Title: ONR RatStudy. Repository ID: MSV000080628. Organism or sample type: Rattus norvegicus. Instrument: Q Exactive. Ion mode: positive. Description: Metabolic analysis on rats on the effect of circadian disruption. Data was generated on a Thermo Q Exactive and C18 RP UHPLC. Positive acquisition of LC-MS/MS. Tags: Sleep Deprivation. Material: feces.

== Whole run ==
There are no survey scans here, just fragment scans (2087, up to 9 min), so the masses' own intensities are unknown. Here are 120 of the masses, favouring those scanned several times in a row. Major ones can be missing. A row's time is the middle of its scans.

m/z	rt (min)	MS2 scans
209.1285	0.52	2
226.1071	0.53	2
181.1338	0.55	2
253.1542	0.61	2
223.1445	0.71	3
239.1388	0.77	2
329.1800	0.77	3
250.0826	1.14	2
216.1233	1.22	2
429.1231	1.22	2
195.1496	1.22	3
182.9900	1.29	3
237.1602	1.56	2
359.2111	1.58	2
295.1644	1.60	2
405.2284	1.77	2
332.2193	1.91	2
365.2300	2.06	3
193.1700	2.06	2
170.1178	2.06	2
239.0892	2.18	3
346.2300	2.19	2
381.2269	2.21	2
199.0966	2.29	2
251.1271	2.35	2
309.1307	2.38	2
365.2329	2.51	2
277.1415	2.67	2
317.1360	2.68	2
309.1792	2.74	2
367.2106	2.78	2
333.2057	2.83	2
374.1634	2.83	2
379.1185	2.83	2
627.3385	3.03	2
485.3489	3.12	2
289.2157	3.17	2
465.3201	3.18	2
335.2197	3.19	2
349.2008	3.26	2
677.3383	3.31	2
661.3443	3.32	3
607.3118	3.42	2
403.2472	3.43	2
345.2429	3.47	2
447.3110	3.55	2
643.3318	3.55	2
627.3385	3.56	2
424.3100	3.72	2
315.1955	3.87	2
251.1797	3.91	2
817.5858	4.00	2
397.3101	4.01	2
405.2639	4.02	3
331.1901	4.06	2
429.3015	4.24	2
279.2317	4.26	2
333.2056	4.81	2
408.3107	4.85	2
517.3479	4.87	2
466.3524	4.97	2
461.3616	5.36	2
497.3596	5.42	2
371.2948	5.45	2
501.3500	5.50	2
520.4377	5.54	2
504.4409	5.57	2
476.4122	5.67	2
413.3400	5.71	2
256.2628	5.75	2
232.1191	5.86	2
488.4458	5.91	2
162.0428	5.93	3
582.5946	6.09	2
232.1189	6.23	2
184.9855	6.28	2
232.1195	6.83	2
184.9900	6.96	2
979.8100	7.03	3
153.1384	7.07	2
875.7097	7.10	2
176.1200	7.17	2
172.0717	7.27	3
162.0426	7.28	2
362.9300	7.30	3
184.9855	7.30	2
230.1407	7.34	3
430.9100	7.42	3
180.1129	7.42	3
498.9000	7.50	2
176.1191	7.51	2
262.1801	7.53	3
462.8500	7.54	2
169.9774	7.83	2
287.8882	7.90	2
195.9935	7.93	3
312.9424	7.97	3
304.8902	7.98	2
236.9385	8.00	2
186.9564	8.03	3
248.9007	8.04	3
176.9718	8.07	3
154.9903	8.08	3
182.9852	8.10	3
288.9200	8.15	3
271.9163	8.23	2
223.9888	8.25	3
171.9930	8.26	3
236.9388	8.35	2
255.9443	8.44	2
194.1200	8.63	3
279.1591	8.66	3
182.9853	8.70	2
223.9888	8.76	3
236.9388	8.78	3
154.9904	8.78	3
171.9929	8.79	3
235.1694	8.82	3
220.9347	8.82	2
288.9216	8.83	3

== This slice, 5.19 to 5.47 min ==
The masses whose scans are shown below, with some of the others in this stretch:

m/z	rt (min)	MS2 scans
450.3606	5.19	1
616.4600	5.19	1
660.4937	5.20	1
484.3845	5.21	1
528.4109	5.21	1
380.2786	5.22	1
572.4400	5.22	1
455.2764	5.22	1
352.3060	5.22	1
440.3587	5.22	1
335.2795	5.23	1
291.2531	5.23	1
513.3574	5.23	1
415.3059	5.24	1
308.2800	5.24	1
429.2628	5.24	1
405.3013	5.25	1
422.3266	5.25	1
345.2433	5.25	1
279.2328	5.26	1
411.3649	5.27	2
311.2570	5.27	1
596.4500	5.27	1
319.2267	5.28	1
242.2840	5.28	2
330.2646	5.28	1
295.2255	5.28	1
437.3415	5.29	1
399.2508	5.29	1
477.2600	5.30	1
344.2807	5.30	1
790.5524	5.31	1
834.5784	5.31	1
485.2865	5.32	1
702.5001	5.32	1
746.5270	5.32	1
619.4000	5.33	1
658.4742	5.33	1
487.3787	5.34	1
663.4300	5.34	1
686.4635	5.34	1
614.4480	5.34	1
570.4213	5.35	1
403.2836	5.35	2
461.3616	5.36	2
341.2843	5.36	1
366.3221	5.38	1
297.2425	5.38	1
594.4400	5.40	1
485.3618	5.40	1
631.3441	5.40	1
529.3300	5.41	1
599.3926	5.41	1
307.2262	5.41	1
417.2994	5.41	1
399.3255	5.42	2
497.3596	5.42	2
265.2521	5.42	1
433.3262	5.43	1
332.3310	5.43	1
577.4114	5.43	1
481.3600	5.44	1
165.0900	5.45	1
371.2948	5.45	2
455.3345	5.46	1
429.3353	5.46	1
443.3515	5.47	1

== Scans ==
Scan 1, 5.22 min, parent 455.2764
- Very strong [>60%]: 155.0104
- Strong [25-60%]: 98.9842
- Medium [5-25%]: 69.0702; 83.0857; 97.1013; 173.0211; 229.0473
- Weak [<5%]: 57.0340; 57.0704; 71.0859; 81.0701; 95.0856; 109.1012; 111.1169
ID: A weak lead: LPG O-15:1, C21H43O8P, [M+H]+. Estimated probability 0.51.
Annotated peaks:
  m/z 57.0340 C3H5O+
  m/z 57.0704 C4H9+
  m/z 69.0702 C5H9+
  m/z 71.0859 C5H11+
  m/z 83.0857 C6H11+
  m/z 95.0856 C7H11+
  m/z 97.1013 C7H13+
  m/z 98.9842 H4O4P+
  m/z 155.0104 C3H8O5P+
  m/z 173.0211 C3H10O6P+
  m/z 229.0473 C6H14O7P+

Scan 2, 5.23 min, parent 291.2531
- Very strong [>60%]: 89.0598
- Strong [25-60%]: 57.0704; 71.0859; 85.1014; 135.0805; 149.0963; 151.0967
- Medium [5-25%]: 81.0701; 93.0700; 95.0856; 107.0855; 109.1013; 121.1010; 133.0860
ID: Tentatively 2-[2-(2-decoxyethoxy)ethoxy]ethanol, CCCCCCCCCCOCCOCCOCCO or a related isomer (C16H34O4, [M+H]+). Estimated probability 0.57. Likely class: Organooxygen compounds.
Annotated peaks:
  m/z 57.0704 C4H9+
  m/z 71.0859 C5H11+
  m/z 81.0701 C6H9+
  m/z 85.1014 C6H13+
  m/z 93.0700 C7H9+
  m/z 95.0856 C7H11+
  m/z 107.0855 C8H11+
  m/z 109.1013 C8H13+
  m/z 121.1010 C9H13+
  m/z 151.0967 C6H15O4+

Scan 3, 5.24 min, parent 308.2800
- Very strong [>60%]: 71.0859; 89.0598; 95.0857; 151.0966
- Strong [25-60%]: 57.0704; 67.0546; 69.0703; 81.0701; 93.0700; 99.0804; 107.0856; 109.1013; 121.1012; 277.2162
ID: Elutes with scan 2, and the two masses fit one molecule, C16H34O4, as [M+H]+ there and [M+NH4]+ here. That would make the ion C16H38NO4+.
Annotated peaks:
  m/z 57.0704 C4H9+
  m/z 67.0546 C5H7+
  m/z 69.0703 C5H9+
  m/z 71.0859 C5H11+
  m/z 81.0701 C6H9+
  m/z 93.0700 C7H9+
  m/z 95.0857 C7H11+
  m/z 99.0804 C6H11O+
  m/z 107.0856 C8H11+
  m/z 109.1013 C8H13+
  m/z 121.1012 C9H13+
  m/z 151.0966 C6H15O4+
Ranked candidates for C16H34O4 [M+NH4]+:
  2-[2-(2-decoxyethoxy)ethoxy]ethanol, CCCCCCCCCCOCCOCCOCCO: 0.31
  2-[2-[2-(7-methylnonoxy)ethoxy]ethoxy]ethanol, CCC(C)CCCCCCOCCOCCOCCO: 0.03
  2-[2-[2-(8-methylnonoxy)ethoxy]ethoxy]ethanol, CC(C)CCCCCCCOCCOCCOCCO: 0.03
  not listed: 0.63

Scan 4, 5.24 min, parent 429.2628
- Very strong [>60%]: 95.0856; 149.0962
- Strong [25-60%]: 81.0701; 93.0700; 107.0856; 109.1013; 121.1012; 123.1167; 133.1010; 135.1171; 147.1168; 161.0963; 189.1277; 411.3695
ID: Ion formula probably C26H37O5+. Possibly formed in the source. Estimated probability 0.55.
Annotated peaks:
  m/z 81.0701 C6H9+
  m/z 93.0700 C7H9+
  m/z 95.0856 C7H11+
  m/z 107.0856 C8H11+
  m/z 109.1013 C8H13+
  m/z 121.1012 C9H13+
  m/z 123.1167 C9H15+
  m/z 133.1010 C10H13+
  m/z 135.1171 C10H15+
  m/z 147.1168 C11H15+
  m/z 149.0962 C10H13O+
  m/z 161.0963 C11H13O+
  m/z 189.1277 C13H17O+

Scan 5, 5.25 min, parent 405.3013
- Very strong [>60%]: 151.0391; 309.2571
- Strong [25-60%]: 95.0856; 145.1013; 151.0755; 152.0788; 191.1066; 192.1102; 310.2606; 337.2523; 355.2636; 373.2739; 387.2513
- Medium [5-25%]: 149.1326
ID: Ion formula C25H41O4+; adduct and structure open. Estimated probability 1.00.
Annotated peaks:
  m/z 95.0856 C7H11+
  m/z 145.1013 C11H13+
  m/z 149.1326 C11H17+
  m/z 151.0391 C8H7O3+
  m/z 151.0755 C9H11O2+
  m/z 191.1066 C12H15O2+
  m/z 309.2571 C23H33+
  m/z 337.2523 C24H33O+
  m/z 355.2636 C24H35O2+
  m/z 373.2739 C24H37O3+

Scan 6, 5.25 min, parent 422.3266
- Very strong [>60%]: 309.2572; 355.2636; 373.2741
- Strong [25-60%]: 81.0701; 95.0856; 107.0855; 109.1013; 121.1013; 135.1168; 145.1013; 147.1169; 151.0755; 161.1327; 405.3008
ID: Likely methyl (3alpha)-3-hydroxy-12-oxocholan-24-oate, COC(=O)CCC(C)C1CCC2C3CCC4CC(O)CCC4(C)C3CC(=O)C12C or a close isomer (C25H40O4, [M+NH4]+). Estimated probability 0.88. Likely class: Steroids and steroid derivatives.
Annotated peaks:
  m/z 81.0701 C6H9+
  m/z 95.0856 C7H11+
  m/z 107.0855 C8H11+
  m/z 109.1013 C8H13+
  m/z 121.1013 C9H13+
  m/z 135.1168 C10H15+
  m/z 145.1013 C11H13+
  m/z 147.1169 C11H15+
  m/z 151.0755 C9H11O2+
  m/z 161.1327 C12H17+
  m/z 309.2572 C23H33+
  m/z 355.2636 C24H35O2+
  m/z 373.2741 C24H37O3+
  m/z 405.3008 C25H41O4+
Ranked candidates for C25H40O4 [M+NH4]+:
  methyl (3alpha)-3-hydroxy-12-oxocholan-24-oate, COC(=O)CCC(C)C1CCC2C3CCC4CC(O)CCC4(C)C3CC(=O)C12C: 0.34
  COC1CCC2(C)C(CCC3C2CC(=O)C2(C)C(C(C)CCC(=O)O)CCC32)C1: 0.09
  COC(=O)CCC(C)C1CCC2C3CCC4CCCCC4(C)C3C(O)C(=O)C12C: 0.03
  not listed: 0.54

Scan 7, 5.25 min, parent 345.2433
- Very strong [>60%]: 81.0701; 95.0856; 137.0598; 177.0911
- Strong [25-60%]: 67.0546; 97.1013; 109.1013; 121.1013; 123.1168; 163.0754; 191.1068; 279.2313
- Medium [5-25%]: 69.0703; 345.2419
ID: Ion formula probably C22H33O3+. Estimated probability 0.53.
Annotated peaks:
  m/z 67.0546 C5H7+
  m/z 69.0703 C5H9+
  m/z 81.0701 C6H9+
  m/z 95.0856 C7H11+
  m/z 97.1013 C7H13+
  m/z 109.1013 C8H13+
  m/z 121.1013 C9H13+
  m/z 123.1168 C9H15+
  m/z 137.0598 C8H9O2+
  m/z 163.0754 C10H11O2+
  m/z 177.0911 C11H13O2+
  m/z 191.1068 C12H15O2+
  m/z 279.2313 C18H31O2+
  m/z 345.2419 C22H33O3+ precursor

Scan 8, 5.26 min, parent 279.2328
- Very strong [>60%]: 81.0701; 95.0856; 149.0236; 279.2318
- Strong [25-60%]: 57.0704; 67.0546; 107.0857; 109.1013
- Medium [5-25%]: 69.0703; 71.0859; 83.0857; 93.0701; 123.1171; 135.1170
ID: Ion formula C18H31O2+; adduct and structure open. Estimated probability 1.00.
Annotated peaks:
  m/z 57.0704 C4H9+
  m/z 67.0546 C5H7+
  m/z 69.0703 C5H9+
  m/z 71.0859 C5H11+
  m/z 81.0701 C6H9+
  m/z 83.0857 C6H11+
  m/z 93.0701 C7H9+
  m/z 95.0856 C7H11+
  m/z 107.0857 C8H11+
  m/z 109.1013 C8H13+
  m/z 123.1171 C9H15+
  m/z 135.1170 C10H15+
  m/z 279.2318 C18H31O2+ precursor

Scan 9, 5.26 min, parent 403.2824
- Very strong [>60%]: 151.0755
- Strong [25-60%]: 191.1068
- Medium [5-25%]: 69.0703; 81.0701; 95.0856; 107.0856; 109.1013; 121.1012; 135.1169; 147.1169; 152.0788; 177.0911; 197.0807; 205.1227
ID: Likely formula C25H38O4 ([M+H]+, ion C25H39O4+). Estimated probability 0.73. Likely class: Prenol lipids.
Annotated peaks:
  m/z 69.0703 C5H9+
  m/z 81.0701 C6H9+
  m/z 95.0856 C7H11+
  m/z 107.0856 C8H11+
  m/z 109.1013 C8H13+
  m/z 121.1012 C9H13+
  m/z 135.1169 C10H15+
  m/z 147.1169 C11H15+
  m/z 151.0755 C9H11O2+
  m/z 177.0911 C11H13O2+
  m/z 191.1068 C12H15O2+
  m/z 197.0807 C10H13O4+
  m/z 205.1227 C13H17O2+

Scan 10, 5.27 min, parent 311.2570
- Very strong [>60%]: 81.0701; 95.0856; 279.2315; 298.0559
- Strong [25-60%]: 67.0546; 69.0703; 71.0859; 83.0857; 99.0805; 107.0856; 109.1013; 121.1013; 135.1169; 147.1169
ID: Ion formula C19H35O3+; adduct and structure open. Estimated probability 1.00.
Annotated peaks:
  m/z 67.0546 C5H7+
  m/z 69.0703 C5H9+
  m/z 71.0859 C5H11+
  m/z 81.0701 C6H9+
  m/z 83.0857 C6H11+
  m/z 95.0856 C7H11+
  m/z 99.0805 C6H11O+
  m/z 107.0856 C8H11+
  m/z 109.1013 C8H13+
  m/z 121.1013 C9H13+
  m/z 135.1169 C10H15+
  m/z 147.1169 C11H15+
  m/z 279.2315 C18H31O2+

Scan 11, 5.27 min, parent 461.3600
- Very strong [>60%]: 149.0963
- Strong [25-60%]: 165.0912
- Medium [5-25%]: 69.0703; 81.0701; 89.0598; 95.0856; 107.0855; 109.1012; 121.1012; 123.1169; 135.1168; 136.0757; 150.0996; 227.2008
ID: Likely formula C29H48O4 ([M+H]+, ion C29H49O4+). Estimated probability 0.85.
Annotated peaks:
  m/z 69.0703 C5H9+
  m/z 81.0701 C6H9+
  m/z 95.0856 C7H11+
  m/z 107.0855 C8H11+
  m/z 109.1012 C8H13+
  m/z 121.1012 C9H13+
  m/z 123.1169 C9H15+
  m/z 135.1168 C10H15+
  m/z 149.0963 C10H13O+
  m/z 165.0912 C10H13O2+
  m/z 227.2008 C14H27O2+
Ranked candidates for C29H48O4 [M+H]+:
  13'-carboxy-alpha-tocopherol, Cc1c(C)c2c(c(C)c1O)CCC(C)(CCCC(C)CCCC(C)CCCC(C)C(=O)O)O2: 0.25
  CC(=CCCC(C)(O)CCc1c(C)c(O)c(C)c(C)c1O)CCC=C(C)CCCC(C)(C)O: 0.04
  not listed: 0.71

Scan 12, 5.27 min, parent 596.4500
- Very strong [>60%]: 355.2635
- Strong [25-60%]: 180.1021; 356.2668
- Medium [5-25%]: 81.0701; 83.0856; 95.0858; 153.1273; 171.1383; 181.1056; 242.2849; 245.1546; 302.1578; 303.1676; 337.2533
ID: Fragments with one fitting formula: 95.0858 C7H11+, 83.0856 C6H11+, 81.0701 C6H9+.

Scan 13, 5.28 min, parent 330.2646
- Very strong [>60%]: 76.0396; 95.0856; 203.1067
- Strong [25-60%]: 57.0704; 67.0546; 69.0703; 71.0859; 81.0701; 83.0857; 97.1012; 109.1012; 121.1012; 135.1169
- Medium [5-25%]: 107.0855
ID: Likely formula C18H35NO4 ([M+H]+, ion C18H36NO4+). Estimated probability 0.86.
Annotated peaks:
  m/z 57.0704 C4H9+
  m/z 67.0546 C5H7+
  m/z 69.0703 C5H9+
  m/z 71.0859 C5H11+
  m/z 76.0396 C2H6NO2+
  m/z 81.0701 C6H9+
  m/z 83.0857 C6H11+
  m/z 95.0856 C7H11+
  m/z 97.1012 C7H13+
  m/z 107.0855 C8H11+
  m/z 109.1012 C8H13+
  m/z 121.1012 C9H13+
  m/z 135.1169 C10H15+

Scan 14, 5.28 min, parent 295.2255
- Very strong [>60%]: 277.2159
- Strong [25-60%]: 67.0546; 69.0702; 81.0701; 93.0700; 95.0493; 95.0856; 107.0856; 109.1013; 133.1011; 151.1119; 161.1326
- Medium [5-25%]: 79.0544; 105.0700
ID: Ion formula C18H31O3+; adduct and structure open. Estimated probability 1.00.
Annotated peaks:
  m/z 67.0546 C5H7+
  m/z 69.0702 C5H9+
  m/z 79.0544 C6H7+
  m/z 81.0701 C6H9+
  m/z 93.0700 C7H9+
  m/z 95.0493 C6H7O+
  m/z 95.0856 C7H11+
  m/z 105.0700 C8H9+
  m/z 107.0856 C8H11+
  m/z 109.1013 C8H13+
  m/z 133.1011 C10H13+
  m/z 151.1119 C10H15O+
  m/z 161.1326 C12H17+
  m/z 277.2159 C18H29O2+

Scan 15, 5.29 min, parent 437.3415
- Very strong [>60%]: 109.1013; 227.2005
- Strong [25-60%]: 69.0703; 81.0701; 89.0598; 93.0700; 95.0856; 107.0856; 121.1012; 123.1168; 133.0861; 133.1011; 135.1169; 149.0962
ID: Ion formula probably C30H45O2+. Estimated probability 0.82.
Annotated peaks:
  m/z 69.0703 C5H9+
  m/z 81.0701 C6H9+
  m/z 93.0700 C7H9+
  m/z 95.0856 C7H11+
  m/z 107.0856 C8H11+
  m/z 109.1013 C8H13+
  m/z 121.1012 C9H13+
  m/z 123.1168 C9H15+
  m/z 133.1011 C10H13+
  m/z 135.1169 C10H15+
  m/z 149.0962 C10H13O+
  m/z 227.2005 C14H27O2+

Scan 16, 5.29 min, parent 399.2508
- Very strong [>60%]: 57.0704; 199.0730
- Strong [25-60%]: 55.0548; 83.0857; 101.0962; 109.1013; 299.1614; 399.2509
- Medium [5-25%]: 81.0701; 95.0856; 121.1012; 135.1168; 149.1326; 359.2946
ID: [M+H]+ of C18H39O7P; best candidate, uncertain: Tri(butoxyethyl)phosphate, CCCCOCCOP(=O)(OCCOCCCC)OCCOCCCC. Estimated probability 0.67.
Annotated peaks:
  m/z 55.0548 C4H7+
  m/z 57.0704 C4H9+
  m/z 81.0701 C6H9+
  m/z 83.0857 C6H11+
  m/z 95.0856 C7H11+
  m/z 101.0962 C6H13O+
  m/z 109.1013 C8H13+
  m/z 121.1012 C9H13+
  m/z 135.1168 C10H15+
  m/z 149.1326 C11H17+
  m/z 199.0730 C6H16O5P+
  m/z 299.1614 C12H28O6P+
  m/z 399.2509 C18H40O7P+ precursor
Ranked candidates for C18H39O7P [M+H]+:
  Tri(butoxyethyl)phosphate, CCCCOCCOP(=O)(OCCOCCCC)OCCOCCCC: 0.67
  tris[2-(2-methylpropoxy)ethyl] phosphate, CC(C)COCCOP(=O)(OCCOCC(C)C)OCCOCC(C)C: 0.03
  tris(2-butan-2-yloxyethyl) phosphate, CCC(C)OCCOP(=O)(OCCOC(C)CC)OCCOC(C)CC: 0.03
  not listed: 0.27

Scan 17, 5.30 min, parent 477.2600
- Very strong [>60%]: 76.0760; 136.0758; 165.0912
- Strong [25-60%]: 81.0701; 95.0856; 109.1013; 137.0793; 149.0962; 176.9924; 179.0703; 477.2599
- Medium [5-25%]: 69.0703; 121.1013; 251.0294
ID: Elutes with scan 1, and the two masses fit one molecule, C21H43O8P, as [M+H]+ there and [M+Na]+ here. That would make the ion C21H43NaO8P+.
Annotated peaks:
  m/z 69.0703 C5H9+
  m/z 81.0701 C6H9+
  m/z 95.0856 C7H11+
  m/z 109.1013 C8H13+
  m/z 121.1013 C9H13+
  m/z 149.0962 C10H13O+
  m/z 165.0912 C10H13O2+
  m/z 176.9924 C3H7NaO5P+
  m/z 179.0703 C10H11O3+
  m/z 251.0294 C6H13NaO7P+
  m/z 477.2599 C21H43NaO8P+ precursor

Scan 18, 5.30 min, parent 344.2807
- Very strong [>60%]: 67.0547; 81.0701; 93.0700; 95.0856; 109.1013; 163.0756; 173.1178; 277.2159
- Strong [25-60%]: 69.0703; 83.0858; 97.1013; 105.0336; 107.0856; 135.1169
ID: Likely formula C19H34O4 ([M+NH4]+, ion C19H38NO4+). Estimated probability 0.96.
Annotated peaks:
  m/z 67.0547 C5H7+
  m/z 69.0703 C5H9+
  m/z 81.0701 C6H9+
  m/z 83.0858 C6H11+
  m/z 93.0700 C7H9+
  m/z 95.0856 C7H11+
  m/z 97.1013 C7H13+
  m/z 105.0336 C7H5O+
  m/z 107.0856 C8H11+
  m/z 109.1013 C8H13+
  m/z 135.1169 C10H15+
  m/z 163.0756 C10H11O2+
  m/z 173.1178 C9H17O3+
  m/z 277.2159 C18H29O2+

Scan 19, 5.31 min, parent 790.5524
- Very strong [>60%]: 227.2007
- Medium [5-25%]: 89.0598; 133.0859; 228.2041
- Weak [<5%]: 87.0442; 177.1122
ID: Likely CCCCCCCCCCCC(=O)OCCOCCOCCOCCOCCOCCOCCOCCOCCOCCOCCOCCOCCO or a close isomer (C38H76O15, [M+NH4]+). Estimated probability 0.73.
Annotated peaks:
  m/z 89.0598 C4H9O2+
  m/z 133.0859 C6H13O3+
  m/z 227.2007 C14H27O2+

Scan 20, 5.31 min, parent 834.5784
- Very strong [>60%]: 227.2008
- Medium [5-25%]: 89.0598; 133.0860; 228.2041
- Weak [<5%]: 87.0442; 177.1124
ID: Likely CCCCCCCCCCCC(=O)OCCOCCOCCOCCOCCOCCOCCOCCOCCOCCOCCOCCOCCOCCO or a close isomer (C40H80O16, [M+NH4]+). Estimated probability 0.75.
Annotated peaks:
  m/z 89.0598 C4H9O2+
  m/z 133.0860 C6H13O3+
  m/z 227.2008 C14H27O2+

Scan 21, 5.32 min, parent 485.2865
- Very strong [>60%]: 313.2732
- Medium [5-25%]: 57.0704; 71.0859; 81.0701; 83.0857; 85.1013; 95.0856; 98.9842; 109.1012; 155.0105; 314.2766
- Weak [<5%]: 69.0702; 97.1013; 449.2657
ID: Tentative: LPG 16:0 (C22H45O9P, [M+H]+).
Annotated peaks:
  m/z 109.1012 C8H13+
  m/z 155.0105 C3H8O5P+
  m/z 313.2732 C19H37O3+
  m/z 449.2657 C22H42O7P+

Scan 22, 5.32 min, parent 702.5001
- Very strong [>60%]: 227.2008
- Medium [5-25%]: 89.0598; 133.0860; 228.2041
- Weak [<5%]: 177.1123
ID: Likely CCCCCCCCCCCC(=O)OCCOCCOCCOCCOCCOCCOCCOCCOCCOCCOCCO or a close isomer (C34H68O13, [M+NH4]+). Estimated probability 0.76. Likely class: Fatty Acyls.
Annotated peaks:
  m/z 89.0598 C4H9O2+
  m/z 133.0860 C6H13O3+
  m/z 227.2008 C14H27O2+

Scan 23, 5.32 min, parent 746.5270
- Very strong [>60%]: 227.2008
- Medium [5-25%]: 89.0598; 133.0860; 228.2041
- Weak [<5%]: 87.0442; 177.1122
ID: Likely CCCCCCCCCCCC(=O)OCCOCCOCCOCCOCCOCCOCCOCCOCCOCCOCCOCCO or a close isomer (C36H72O14, [M+NH4]+). Estimated probability 0.71.
Annotated peaks:
  m/z 89.0598 C4H9O2+
  m/z 133.0860 C6H13O3+
  m/z 227.2008 C14H27O2+

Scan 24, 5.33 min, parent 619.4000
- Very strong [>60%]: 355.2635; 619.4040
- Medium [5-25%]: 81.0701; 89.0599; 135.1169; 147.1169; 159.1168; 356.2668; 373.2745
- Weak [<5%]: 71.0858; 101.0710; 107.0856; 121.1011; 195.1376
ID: Ion formula probably C30H60NaO11+. Another ion of the same compound would help confirm this.

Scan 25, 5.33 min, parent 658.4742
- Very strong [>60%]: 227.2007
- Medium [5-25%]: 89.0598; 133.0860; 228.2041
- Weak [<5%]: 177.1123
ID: Tentatively CCCCCCCCCCCC(=O)OCCOCCOCCOCCOCCOCCOCCOCCOCCOCCO or a related isomer (C32H64O12, [M+NH4]+). Estimated probability 0.69.
Annotated peaks:
  m/z 89.0598 C4H9O2+
  m/z 133.0860 C6H13O3+
  m/z 227.2007 C14H27O2+

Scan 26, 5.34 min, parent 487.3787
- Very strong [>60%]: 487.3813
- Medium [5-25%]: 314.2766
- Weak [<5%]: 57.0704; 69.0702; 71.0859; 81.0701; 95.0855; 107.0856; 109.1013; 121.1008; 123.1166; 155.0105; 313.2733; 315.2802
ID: Ion formula probably C31H51O4+. A better scan would help confirm this. Estimated probability 0.76.
Annotated peaks:
  m/z 57.0704 C4H9+
  m/z 69.0702 C5H9+
  m/z 71.0859 C5H11+
  m/z 81.0701 C6H9+
  m/z 95.0855 C7H11+
  m/z 107.0856 C8H11+
  m/z 109.1013 C8H13+
  m/z 121.1008 C9H13+
  m/z 123.1166 C9H15+
  m/z 313.2733 C19H37O3+
  m/z 487.3813 C31H51O4+ precursor

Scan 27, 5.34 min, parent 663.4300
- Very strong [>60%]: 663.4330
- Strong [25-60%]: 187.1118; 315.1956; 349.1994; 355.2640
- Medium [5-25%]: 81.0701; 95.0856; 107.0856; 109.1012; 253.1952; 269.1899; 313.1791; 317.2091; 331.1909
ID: Elutes with scan 25, and together they fit one molecule, C32H64O12, as [M+NH4]+ there and [M+Na]+ here. Tentatively CCCCCCCCCCCC(=O)OCCOCCOCCOCCOCCOCCOCCOCCOCCOCCO or a related isomer (C32H64O12, [M+Na]+). Another ion of the same compound would help confirm this. Estimated probability 0.64.
Annotated peaks:
  m/z 81.0701 C6H9+
  m/z 95.0856 C7H11+
  m/z 107.0856 C8H11+
  m/z 109.1012 C8H13+
  m/z 187.1118 C13H15O+
  m/z 253.1952 C19H25+
  m/z 269.1899 C19H25O+
  m/z 315.1956 C20H27O3+
  m/z 331.1909 C20H27O4+
  m/z 355.2640 C24H35O2+
  m/z 663.4330 C32H64NaO12+ precursor

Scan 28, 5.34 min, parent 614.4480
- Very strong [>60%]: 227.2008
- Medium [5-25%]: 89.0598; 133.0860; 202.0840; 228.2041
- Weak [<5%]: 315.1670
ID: Tentatively CCCCCCCCCCCC(=O)OCCOCCOCCOCCOCCOCCOCCOCCOCCO or a related isomer (C30H60O11, [M+NH4]+). Estimated probability 0.68.
Annotated peaks:
  m/z 89.0598 C4H9O2+
  m/z 133.0860 C6H13O3+
  m/z 227.2008 C14H27O2+
  m/z 315.1670 C12H27O9+

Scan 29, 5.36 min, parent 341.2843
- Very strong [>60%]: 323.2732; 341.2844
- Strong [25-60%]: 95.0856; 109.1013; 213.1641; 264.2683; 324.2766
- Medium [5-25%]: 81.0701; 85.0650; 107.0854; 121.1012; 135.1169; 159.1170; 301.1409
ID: Ion formula C24H37O+; adduct and structure open. Estimated probability 1.00.
Annotated peaks:
  m/z 81.0701 C6H9+
  m/z 85.0650 C5H9O+
  m/z 95.0856 C7H11+
  m/z 107.0854 C8H11+
  m/z 109.1013 C8H13+
  m/z 121.1012 C9H13+
  m/z 135.1169 C10H15+
  m/z 159.1170 C12H15+
  m/z 213.1641 C16H21+
  m/z 323.2732 C24H35+
  m/z 341.2844 C24H37O+ precursor

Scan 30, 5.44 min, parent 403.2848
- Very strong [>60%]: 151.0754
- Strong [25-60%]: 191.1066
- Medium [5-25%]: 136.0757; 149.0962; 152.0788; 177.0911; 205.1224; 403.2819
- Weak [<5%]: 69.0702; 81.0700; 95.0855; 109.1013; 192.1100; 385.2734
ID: Ion formula C25H39O4+; adduct and structure open. Estimated probability 1.00.
Annotated peaks:
  m/z 81.0700 C6H9+
  m/z 95.0855 C7H11+
  m/z 149.0962 C10H13O+
  m/z 151.0754 C9H11O2+
  m/z 177.0911 C11H13O2+
  m/z 191.1066 C12H15O2+
  m/z 205.1224 C13H17O2+
  m/z 403.2819 C25H39O4+ precursor

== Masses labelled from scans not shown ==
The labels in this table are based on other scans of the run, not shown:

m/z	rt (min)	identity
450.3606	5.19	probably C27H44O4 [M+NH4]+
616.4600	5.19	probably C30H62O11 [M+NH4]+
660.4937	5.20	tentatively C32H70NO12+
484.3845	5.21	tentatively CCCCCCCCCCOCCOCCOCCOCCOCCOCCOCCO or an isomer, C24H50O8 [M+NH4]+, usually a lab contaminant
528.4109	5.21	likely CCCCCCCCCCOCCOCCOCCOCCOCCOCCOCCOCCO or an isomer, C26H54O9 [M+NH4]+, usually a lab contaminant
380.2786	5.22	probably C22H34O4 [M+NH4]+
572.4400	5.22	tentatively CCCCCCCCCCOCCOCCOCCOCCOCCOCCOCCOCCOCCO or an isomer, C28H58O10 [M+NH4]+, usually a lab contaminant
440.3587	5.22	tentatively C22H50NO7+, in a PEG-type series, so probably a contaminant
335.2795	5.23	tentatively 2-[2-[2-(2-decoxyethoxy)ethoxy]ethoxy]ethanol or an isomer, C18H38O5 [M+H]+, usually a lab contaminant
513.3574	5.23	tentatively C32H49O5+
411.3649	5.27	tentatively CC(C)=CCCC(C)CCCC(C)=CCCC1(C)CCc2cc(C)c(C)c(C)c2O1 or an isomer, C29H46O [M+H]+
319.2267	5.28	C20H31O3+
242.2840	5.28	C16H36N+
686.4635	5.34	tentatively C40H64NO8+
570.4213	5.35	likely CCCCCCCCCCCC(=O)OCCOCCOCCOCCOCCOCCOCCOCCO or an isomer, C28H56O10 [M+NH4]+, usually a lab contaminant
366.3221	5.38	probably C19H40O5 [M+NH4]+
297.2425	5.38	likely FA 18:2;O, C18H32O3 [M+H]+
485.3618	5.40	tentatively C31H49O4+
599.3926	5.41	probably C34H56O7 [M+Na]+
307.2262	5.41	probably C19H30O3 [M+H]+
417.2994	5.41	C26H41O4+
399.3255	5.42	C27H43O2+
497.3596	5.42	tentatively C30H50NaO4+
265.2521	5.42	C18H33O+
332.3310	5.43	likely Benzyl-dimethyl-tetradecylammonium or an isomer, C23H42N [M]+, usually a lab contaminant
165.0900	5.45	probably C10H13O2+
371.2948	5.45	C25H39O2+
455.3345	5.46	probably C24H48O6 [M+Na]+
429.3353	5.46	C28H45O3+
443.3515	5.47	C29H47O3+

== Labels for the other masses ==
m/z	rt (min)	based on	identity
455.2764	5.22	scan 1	tentatively LPG O-15:1, C21H43O8P [M+H]+
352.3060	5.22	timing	probably [M+NH4]+ of the molecule that gives 335.2795 (C18H38O5), usually a lab contaminant
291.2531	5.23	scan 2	tentatively 2-[2-(2-decoxyethoxy)ethoxy]ethanol or an isomer, C16H34O4 [M+H]+, usually a lab contaminant
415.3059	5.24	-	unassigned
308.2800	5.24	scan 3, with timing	probably [M+NH4]+ of the molecule that gives 291.2531 (tentatively 2-[2-(2-decoxyethoxy)ethoxy]ethanol or an isomer), usually a lab contaminant
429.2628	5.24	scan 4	tentatively C26H37O5+
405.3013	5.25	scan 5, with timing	probably [M+H]+ of the molecule that gives 422.3266 (C25H40O4)
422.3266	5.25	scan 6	likely methyl (3alpha)-3-hydroxy-12-oxocholan-24-oate or an isomer, C25H40O4 [M+NH4]+
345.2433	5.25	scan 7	tentatively C22H33O3+
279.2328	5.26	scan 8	C18H31O2+
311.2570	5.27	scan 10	C19H35O3+
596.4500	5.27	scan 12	unassigned
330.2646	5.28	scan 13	probably C18H35NO4 [M+H]+
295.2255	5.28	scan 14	C18H31O3+
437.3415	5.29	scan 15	tentatively C30H45O2+
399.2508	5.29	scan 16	tentatively Tri(butoxyethyl)phosphate, C18H39O7P [M+H]+, usually a lab contaminant
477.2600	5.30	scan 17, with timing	probably [M+Na]+ of the molecule that gives 455.2764 (tentatively LPG O-15:1)
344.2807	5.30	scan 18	probably C19H34O4 [M+NH4]+
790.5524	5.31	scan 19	likely CCCCCCCCCCCC(=O)OCCOCCOCCOCCOCCOCCOCCOCCOCCOCCOCCOCCOCCO or an isomer, C38H76O15 [M+NH4]+, usually a lab contaminant
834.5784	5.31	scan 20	likely CCCCCCCCCCCC(=O)OCCOCCOCCOCCOCCOCCOCCOCCOCCOCCOCCOCCOCCOCCO or an isomer, C40H80O16 [M+NH4]+, usually a lab contaminant
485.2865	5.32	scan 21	tentatively LPG 16:0 or an isomer, C22H45O9P [M+H]+
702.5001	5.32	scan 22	likely CCCCCCCCCCCC(=O)OCCOCCOCCOCCOCCOCCOCCOCCOCCOCCOCCO or an isomer, C34H68O13 [M+NH4]+, usually a lab contaminant
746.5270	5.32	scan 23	likely CCCCCCCCCCCC(=O)OCCOCCOCCOCCOCCOCCOCCOCCOCCOCCOCCOCCO or an isomer, C36H72O14 [M+NH4]+, usually a lab contaminant
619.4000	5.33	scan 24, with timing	probably [M+Na]+ of the molecule that gives 614.4480 (tentatively CCCCCCCCCCCC(=O)OCCOCCOCCOCCOCCOCCOCCOCCOCCO or an isomer), usually a lab contaminant
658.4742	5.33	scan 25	tentatively CCCCCCCCCCCC(=O)OCCOCCOCCOCCOCCOCCOCCOCCOCCOCCO or an isomer, C32H64O12 [M+NH4]+, usually a lab contaminant
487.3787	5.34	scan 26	tentatively C31H51O4+
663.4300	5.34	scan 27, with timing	probably [M+Na]+ of the molecule that gives 658.4742 (C32H64O12), usually a lab contaminant
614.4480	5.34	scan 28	tentatively CCCCCCCCCCCC(=O)OCCOCCOCCOCCOCCOCCOCCOCCOCCO or an isomer, C30H60O11 [M+NH4]+, usually a lab contaminant
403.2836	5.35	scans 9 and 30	probably C25H38O4 [M+H]+
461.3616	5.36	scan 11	probably C29H48O4 [M+H]+
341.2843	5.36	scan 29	C24H37O+
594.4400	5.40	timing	probably [M+NH4]+ of the molecule that gives 599.3926 (C34H56O7)
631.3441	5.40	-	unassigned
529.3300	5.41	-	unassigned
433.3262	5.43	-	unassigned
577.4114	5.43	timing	probably [M+H]+ of the molecule that gives 599.3926 (C34H56O7)
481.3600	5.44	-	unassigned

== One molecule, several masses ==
- At 5.22 min, 2 masses probably come from one molecule, tentatively LPG O-15:1 (C21H43O8P): 455.2764 [M+H]+ and 477.2600 [M+Na]+.
- At 5.23 min, 2 masses probably come from one molecule, tentatively 2-[2-[2-(2-decoxyethoxy)ethoxy]ethoxy]ethanol or an isomer (C18H38O5), usually a lab contaminant: 335.2795 [M+H]+ and 352.3060 [M+NH4]+.
- At 5.23 min, 2 masses probably come from one molecule, tentatively 2-[2-(2-decoxyethoxy)ethoxy]ethanol or an isomer (C16H34O4), usually a lab contaminant: 291.2531 [M+H]+ and 308.2800 [M+NH4]+.
- At 5.25 min, 2 masses probably come from one molecule, likely methyl (3alpha)-3-hydroxy-12-oxocholan-24-oate or an isomer (C25H40O4): 422.3266 [M+NH4]+ and 405.3013 [M+H]+.
- At 5.33 min, 2 masses probably come from one molecule, tentatively CCCCCCCCCCCC(=O)OCCOCCOCCOCCOCCOCCOCCOCCOCCOCCO or an isomer (C32H64O12), usually a lab contaminant: 658.4742 [M+NH4]+ and 663.4300 [M+Na]+.
- At 5.34 min, 2 masses probably come from one molecule, tentatively CCCCCCCCCCCC(=O)OCCOCCOCCOCCOCCOCCOCCOCCOCCO or an isomer (C30H60O11), usually a lab contaminant: 614.4480 [M+NH4]+ and 619.4000 [M+Na]+.
- At 5.41 min, 3 masses probably come from one molecule, C34H56O7: 599.3926 [M+Na]+, 577.4114 [M+H]+ and 594.4400 [M+NH4]+.